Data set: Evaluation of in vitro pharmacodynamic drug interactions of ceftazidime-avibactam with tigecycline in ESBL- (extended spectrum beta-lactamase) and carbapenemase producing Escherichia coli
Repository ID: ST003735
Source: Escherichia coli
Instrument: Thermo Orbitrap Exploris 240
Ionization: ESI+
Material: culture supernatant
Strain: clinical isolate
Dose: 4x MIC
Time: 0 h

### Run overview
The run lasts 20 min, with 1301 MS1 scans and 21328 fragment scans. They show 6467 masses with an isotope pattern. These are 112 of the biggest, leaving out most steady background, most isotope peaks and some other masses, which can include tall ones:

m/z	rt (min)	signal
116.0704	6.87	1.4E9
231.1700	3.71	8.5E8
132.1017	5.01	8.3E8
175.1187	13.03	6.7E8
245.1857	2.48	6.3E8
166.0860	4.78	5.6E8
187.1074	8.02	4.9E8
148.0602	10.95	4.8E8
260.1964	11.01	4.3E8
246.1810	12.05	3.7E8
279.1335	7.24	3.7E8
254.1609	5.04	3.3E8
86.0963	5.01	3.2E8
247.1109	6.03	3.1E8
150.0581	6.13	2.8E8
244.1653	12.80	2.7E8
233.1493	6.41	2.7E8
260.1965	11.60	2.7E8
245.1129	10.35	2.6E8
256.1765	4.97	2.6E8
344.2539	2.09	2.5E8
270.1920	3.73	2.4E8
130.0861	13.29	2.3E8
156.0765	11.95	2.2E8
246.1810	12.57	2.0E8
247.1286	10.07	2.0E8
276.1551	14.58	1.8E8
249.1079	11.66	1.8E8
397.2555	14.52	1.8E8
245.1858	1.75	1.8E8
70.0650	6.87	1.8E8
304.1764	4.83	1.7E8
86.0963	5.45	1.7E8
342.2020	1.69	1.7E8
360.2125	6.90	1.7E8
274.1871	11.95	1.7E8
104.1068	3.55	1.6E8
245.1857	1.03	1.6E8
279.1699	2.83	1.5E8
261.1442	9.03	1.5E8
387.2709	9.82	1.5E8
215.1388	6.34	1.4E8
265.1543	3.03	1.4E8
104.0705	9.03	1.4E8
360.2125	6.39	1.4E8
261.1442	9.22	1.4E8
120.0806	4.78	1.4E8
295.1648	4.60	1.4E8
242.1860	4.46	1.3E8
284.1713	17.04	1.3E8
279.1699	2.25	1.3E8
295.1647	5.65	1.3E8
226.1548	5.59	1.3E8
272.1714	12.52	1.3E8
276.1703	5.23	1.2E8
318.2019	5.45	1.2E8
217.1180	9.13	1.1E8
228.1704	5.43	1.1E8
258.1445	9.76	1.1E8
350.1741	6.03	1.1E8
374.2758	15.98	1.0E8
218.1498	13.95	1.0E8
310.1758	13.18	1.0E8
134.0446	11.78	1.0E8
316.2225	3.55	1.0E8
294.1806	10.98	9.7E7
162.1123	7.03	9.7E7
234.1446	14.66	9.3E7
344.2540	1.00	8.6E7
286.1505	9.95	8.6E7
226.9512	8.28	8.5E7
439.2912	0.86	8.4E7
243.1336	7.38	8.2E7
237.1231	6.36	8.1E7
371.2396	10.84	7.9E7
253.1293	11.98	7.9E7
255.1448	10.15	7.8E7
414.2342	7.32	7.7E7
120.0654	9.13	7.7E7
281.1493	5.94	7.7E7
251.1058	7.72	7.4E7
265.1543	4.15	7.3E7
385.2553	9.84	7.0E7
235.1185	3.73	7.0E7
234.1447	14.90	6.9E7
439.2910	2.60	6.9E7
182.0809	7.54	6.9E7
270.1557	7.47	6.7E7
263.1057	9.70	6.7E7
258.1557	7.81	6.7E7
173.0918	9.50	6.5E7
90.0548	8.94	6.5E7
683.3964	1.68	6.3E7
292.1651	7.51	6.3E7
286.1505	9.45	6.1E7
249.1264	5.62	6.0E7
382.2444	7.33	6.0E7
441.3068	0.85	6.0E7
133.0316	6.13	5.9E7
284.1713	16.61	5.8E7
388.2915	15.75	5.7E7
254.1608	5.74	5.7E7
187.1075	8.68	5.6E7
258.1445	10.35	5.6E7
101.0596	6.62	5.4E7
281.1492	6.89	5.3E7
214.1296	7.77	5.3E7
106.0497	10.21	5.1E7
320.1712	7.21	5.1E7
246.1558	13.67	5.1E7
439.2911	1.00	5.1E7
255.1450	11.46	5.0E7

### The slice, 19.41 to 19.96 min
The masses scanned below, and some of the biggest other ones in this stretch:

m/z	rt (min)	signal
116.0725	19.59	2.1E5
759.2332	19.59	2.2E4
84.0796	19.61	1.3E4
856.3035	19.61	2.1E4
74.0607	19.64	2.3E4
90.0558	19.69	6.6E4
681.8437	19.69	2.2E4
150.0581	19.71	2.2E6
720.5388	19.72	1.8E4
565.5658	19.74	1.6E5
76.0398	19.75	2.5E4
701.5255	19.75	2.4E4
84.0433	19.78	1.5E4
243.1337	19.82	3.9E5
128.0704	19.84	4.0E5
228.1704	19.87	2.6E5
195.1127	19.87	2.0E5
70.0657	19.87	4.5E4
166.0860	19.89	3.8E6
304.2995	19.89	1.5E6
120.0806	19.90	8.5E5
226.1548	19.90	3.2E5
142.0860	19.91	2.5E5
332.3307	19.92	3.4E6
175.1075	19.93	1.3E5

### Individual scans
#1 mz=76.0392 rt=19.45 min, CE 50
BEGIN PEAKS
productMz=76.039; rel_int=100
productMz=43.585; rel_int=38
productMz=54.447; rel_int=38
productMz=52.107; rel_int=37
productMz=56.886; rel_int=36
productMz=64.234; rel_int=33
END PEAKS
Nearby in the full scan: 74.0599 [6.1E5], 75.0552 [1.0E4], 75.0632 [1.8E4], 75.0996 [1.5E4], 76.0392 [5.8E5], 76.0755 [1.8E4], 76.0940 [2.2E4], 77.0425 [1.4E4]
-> Best ion formula, uncertain: C2H6NO2+. A better scan would help confirm this. Some main peaks are unassigned, so the spectrum may be mixed.

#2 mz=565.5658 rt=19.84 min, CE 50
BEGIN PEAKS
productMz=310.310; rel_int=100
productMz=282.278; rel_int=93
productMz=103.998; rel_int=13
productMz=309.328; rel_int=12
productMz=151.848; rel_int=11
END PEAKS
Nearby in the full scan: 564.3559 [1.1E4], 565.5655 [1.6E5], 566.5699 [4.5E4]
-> Ion formula C36H73N2O2+; adduct and structure open. Estimated probability 0.93.
Fragment ions:
  310.310 = C20H40NO+
  282.278 = C18H36NO+
Structure candidates for C36H72N2O2 [M+H]+, most likely first:
  N-[2-(hexadecanoylamino)ethyl]octadecanamide, CCCCCCCCCCCCCCCCCC(=O)NCCNC(=O)CCCCCCCCCCCCCCC 37%
  N-[4-(hexadecanoylamino)butyl]hexadecanamide, CCCCCCCCCCCCCCCC(=O)NCCCCNC(=O)CCCCCCCCCCCCCCC 6%
  none of these 57%

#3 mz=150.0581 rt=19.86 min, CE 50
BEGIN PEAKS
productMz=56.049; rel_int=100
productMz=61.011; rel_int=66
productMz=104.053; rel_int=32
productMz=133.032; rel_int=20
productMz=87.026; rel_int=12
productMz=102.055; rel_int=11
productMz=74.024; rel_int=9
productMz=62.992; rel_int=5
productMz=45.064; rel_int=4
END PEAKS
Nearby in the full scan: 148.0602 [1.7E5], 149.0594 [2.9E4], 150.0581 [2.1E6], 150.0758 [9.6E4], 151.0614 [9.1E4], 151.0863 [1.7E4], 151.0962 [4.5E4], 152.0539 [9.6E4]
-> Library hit: Methionine; C5H11NO2S; [M+H]+; CSCCC(N)C(=O)O. Belongs to Carboxylic acids and derivatives.
Fragment ions:
  133.032 = C5H9O2S+ (loss of NH3)
  104.053 = C4H10NS+ (loss of CH2O2)
  102.055 = C4H8NO2+ (loss of CH4S)
  87.026 = C4H7S+ (loss of CH5NO2)
  74.024 = C2H4NO2+ (loss of C3H8S)
  61.011 = C2H5S+ (loss of C3H7NO2)
  56.049 = C3H6N+ (loss of C2H6O2S)

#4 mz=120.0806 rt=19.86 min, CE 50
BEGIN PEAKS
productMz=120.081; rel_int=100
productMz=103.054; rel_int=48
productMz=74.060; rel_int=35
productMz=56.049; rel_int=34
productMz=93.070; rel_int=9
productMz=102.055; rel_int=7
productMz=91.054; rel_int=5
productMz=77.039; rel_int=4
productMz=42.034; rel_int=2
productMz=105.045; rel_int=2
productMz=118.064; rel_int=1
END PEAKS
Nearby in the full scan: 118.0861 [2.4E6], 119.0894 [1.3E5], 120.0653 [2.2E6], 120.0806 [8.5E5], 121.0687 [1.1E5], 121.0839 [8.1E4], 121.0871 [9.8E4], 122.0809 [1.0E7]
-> Ion formula C8H10N+; adduct and structure open. May be an in-source fragment. Estimated probability 1.00.
Fragment ions:
  120.081 = precursor
  103.054 = C8H7+ (loss of NH3)
  93.070 = C7H9+ (loss of HCN)
  91.054 = C7H7+ (loss of CH3N)
  77.039 = C6H5+ (loss of C2H5N)
  56.049 = C3H6N+ (loss of C5H4)
  42.034 = C2H4N+ (loss of C6H6)

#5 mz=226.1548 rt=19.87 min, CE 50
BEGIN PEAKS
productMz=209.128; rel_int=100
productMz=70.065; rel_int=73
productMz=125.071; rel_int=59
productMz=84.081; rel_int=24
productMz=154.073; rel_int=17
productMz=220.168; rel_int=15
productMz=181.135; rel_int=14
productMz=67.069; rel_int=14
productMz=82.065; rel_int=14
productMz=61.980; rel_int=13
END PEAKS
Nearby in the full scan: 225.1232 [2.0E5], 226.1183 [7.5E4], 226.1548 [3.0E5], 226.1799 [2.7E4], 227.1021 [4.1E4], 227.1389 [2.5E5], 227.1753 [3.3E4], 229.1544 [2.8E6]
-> Likely formula C11H19N3O2 ([M+H]+, ion C11H20N3O2+). Estimated probability 0.81. Likely class: Carboxylic acids and derivatives.
Fragment ions:
  209.128 = C11H17N2O2+ (loss of NH3)
  154.073 = C7H10N2O2+•
  125.071 = C6H9N2O+
  84.081 = C5H10N+
  82.065 = C5H8N+
  70.065 = C4H8N+

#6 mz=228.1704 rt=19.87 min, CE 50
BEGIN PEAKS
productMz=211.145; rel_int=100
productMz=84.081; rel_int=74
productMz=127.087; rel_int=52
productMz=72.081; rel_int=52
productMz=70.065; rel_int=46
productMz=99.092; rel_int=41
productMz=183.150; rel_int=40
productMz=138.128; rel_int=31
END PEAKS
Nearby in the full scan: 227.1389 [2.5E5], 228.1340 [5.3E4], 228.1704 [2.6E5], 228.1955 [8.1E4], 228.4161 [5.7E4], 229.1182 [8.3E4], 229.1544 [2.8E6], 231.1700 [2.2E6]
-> Ion formula C11H22N3O2+; adduct and structure open. Estimated probability 0.97.
Fragment ions:
  211.145 = C11H19N2O2+ (loss of NH3)
  183.150 = C10H19N2O+ (loss of CH3NO)
  138.128 = C9H16N+ (loss of C2H6N2O2)
  127.087 = C6H11N2O+
  99.092 = C5H11N2+
  84.081 = C5H10N+
  72.081 = C4H10N+
  70.065 = C4H8N+

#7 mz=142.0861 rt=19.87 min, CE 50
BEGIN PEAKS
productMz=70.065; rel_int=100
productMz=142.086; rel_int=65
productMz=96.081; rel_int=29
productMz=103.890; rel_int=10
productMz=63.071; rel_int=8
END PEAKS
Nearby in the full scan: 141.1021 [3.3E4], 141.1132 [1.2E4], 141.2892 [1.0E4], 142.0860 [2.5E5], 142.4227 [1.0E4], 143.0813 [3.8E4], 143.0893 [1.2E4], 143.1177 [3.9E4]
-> Ion formula C7H12NO2+; adduct and structure open. Estimated probability 0.99.
Fragment ions:
  142.086 = precursor
  96.081 = C6H10N+ (loss of CH2O2)
  70.065 = C4H8N+ (loss of C3H4O2)

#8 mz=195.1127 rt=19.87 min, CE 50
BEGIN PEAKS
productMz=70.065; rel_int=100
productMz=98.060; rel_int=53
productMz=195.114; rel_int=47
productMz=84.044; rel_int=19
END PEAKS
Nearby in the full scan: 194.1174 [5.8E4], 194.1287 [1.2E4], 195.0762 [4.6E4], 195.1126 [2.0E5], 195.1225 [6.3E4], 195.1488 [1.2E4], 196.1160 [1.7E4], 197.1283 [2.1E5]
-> Ion formula C10H15N2O2+; adduct and structure open. Estimated probability 0.99.
Fragment ions:
  195.114 = precursor
  98.060 = C5H8NO+ (loss of C5H7NO)
  84.044 = C4H6NO+
  70.065 = C4H8N+

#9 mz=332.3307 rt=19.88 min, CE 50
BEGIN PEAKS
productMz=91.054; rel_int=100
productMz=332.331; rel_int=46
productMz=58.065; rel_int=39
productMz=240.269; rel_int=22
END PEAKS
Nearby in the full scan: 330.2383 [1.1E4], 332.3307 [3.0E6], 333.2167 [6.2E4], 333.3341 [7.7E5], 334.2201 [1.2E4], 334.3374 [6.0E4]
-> Ion formula C23H42N+; adduct and structure open. Estimated probability 1.00. Likely class: Benzene and substituted derivatives.
Fragment ions:
  332.331 = precursor
  240.269 = C16H34N+ (loss of C7H8)
  91.054 = C7H7+
  58.065 = C3H8N+

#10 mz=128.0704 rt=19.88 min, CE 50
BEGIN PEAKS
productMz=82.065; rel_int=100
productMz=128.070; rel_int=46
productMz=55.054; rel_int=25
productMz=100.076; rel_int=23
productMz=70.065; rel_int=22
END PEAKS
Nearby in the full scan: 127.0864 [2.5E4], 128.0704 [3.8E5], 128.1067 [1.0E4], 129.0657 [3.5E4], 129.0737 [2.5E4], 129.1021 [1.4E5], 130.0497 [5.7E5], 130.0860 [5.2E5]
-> Ion formula C6H10NO2+; adduct and structure open. Estimated probability 1.00.
Fragment ions:
  128.070 = precursor
  100.076 = C5H10NO+ (loss of CO)
  82.065 = C5H8N+ (loss of CH2O2)
  70.065 = C4H8N+ (loss of C2H2O2)
  55.054 = C4H7+ (loss of C2H3NO2)
Structure candidates, most likely first:
  O=C(O)C1=NCCCC1 as [M+H]+ 31%
  Isoguvacine, O=C(O)C1=CCNCC1 as [M+H]+ 7%
  O=C(O)C1CCC(O)CN1 as [M+H-H2O]+ 4%
  4-Methylene-proline, C=C1CNC(C(=O)O)C1 as [M+H]+ 4%
  none of these 54%

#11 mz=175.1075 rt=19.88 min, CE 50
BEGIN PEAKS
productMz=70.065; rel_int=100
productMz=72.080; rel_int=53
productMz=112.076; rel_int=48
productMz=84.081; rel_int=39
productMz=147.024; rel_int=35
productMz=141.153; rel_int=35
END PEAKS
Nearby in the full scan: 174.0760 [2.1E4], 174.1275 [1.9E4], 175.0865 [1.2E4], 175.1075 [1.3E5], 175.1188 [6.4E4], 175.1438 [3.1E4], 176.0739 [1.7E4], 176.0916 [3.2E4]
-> Ion formula C7H15N2O3+; adduct and structure open. Estimated probability 0.99. Likely class: Carboxylic acids and derivatives.
Fragment ions:
  112.076 = C6H10NO+ (loss of CH5NO2)
  84.081 = C5H10N+ (loss of C2H5NO3)
  72.080 = C4H10N+
  70.065 = C4H8N+
Structure candidates for C7H14N2O3 [M+H]+, most likely first:
  N-epsilon-Formyl-L-lysine, NC(CCCCNC=O)C(=O)O 19%
  none of these 81%

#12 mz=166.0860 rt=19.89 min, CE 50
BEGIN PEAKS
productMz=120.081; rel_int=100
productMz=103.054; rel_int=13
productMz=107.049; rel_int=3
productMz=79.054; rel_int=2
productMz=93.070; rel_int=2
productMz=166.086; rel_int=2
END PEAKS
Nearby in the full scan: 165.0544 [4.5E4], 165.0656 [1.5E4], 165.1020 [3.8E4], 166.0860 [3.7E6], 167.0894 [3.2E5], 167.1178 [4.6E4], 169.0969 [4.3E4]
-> Phenylalanine, C9H11NO2, [M+H]+, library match (level 2). SMILES NC(Cc1ccccc1)C(=O)O. Class: Organic acids and derivatives > Carboxylic acids and derivatives.
Fragment ions:
  166.086 = precursor
  120.081 = C8H10N+ (loss of CH2O2)
  107.049 = C7H7O+ (loss of C2H5NO)
  103.054 = C8H7+ (loss of CH5NO2)
  93.070 = C7H9+ (loss of C2H3NO2)
  79.054 = C6H7+ (loss of C3H5NO2)

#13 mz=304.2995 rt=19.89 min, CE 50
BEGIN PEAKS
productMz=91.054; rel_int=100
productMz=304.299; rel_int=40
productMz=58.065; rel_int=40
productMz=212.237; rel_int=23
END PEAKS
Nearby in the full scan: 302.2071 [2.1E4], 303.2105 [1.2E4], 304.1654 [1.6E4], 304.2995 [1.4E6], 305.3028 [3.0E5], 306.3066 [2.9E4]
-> Ion formula C21H38N+; adduct and structure open. Estimated probability 1.00. Likely class: Benzene and substituted derivatives.
Fragment ions:
  304.299 = precursor
  212.237 = C14H30N+ (loss of C7H8)
  91.054 = C7H7+
  58.065 = C3H8N+

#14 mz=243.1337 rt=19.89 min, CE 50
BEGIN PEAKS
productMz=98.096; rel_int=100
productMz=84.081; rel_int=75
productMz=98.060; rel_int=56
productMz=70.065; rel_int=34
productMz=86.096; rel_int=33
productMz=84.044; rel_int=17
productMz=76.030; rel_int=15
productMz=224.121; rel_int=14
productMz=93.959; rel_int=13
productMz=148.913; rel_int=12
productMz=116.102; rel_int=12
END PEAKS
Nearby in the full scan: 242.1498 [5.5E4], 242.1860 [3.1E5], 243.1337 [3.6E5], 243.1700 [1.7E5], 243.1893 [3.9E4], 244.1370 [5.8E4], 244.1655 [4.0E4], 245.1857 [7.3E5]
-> Ion formula C11H19N2O4+; adduct and structure open. Estimated probability 0.99.
Fragment ions:
  98.096 = C6H12N+
  98.060 = C5H8NO+
  86.096 = C5H12N+
  84.081 = C5H10N+
  84.044 = C4H6NO+
  70.065 = C4H8N+

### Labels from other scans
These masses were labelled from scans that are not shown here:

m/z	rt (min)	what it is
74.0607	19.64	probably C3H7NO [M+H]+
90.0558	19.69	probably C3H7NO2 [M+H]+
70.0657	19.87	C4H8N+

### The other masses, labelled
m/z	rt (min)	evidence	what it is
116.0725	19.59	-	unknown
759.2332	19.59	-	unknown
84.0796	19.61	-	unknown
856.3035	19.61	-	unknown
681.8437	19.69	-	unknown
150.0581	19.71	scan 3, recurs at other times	putatively Methionine, C5H11NO2S [M+H]+ (perhaps background, or a peak's tail)
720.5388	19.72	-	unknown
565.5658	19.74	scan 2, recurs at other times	C36H73N2O2+ (perhaps background, or a peak's tail)
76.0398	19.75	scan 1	tentatively C2H6NO2+ (the spectrum may be mixed)
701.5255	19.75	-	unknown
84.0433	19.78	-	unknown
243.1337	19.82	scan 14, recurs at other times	C11H19N2O4+ (perhaps background, or a peak's tail)
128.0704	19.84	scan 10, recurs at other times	C6H10NO2+ (perhaps background, or a peak's tail)
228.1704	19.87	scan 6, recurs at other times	C11H22N3O2+ (perhaps background, or a peak's tail)
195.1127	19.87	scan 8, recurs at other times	C10H15N2O2+ (perhaps background, or a peak's tail)
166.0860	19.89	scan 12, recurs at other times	putatively Phenylalanine, C9H11NO2 [M+H]+ (perhaps background, or a peak's tail)
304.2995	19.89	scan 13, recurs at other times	C21H38N+ (perhaps background, or a peak's tail)
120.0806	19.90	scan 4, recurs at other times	C8H10N+ (perhaps background, or a peak's tail)
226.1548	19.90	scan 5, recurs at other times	probably C11H19N3O2 [M+H]+ (perhaps background, or a peak's tail)
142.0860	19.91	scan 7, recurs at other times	C7H12NO2+ (perhaps background, or a peak's tail)
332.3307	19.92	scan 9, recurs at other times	C23H42N+ (perhaps background, or a peak's tail)
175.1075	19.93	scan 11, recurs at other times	C7H15N2O3+ (perhaps background, or a peak's tail)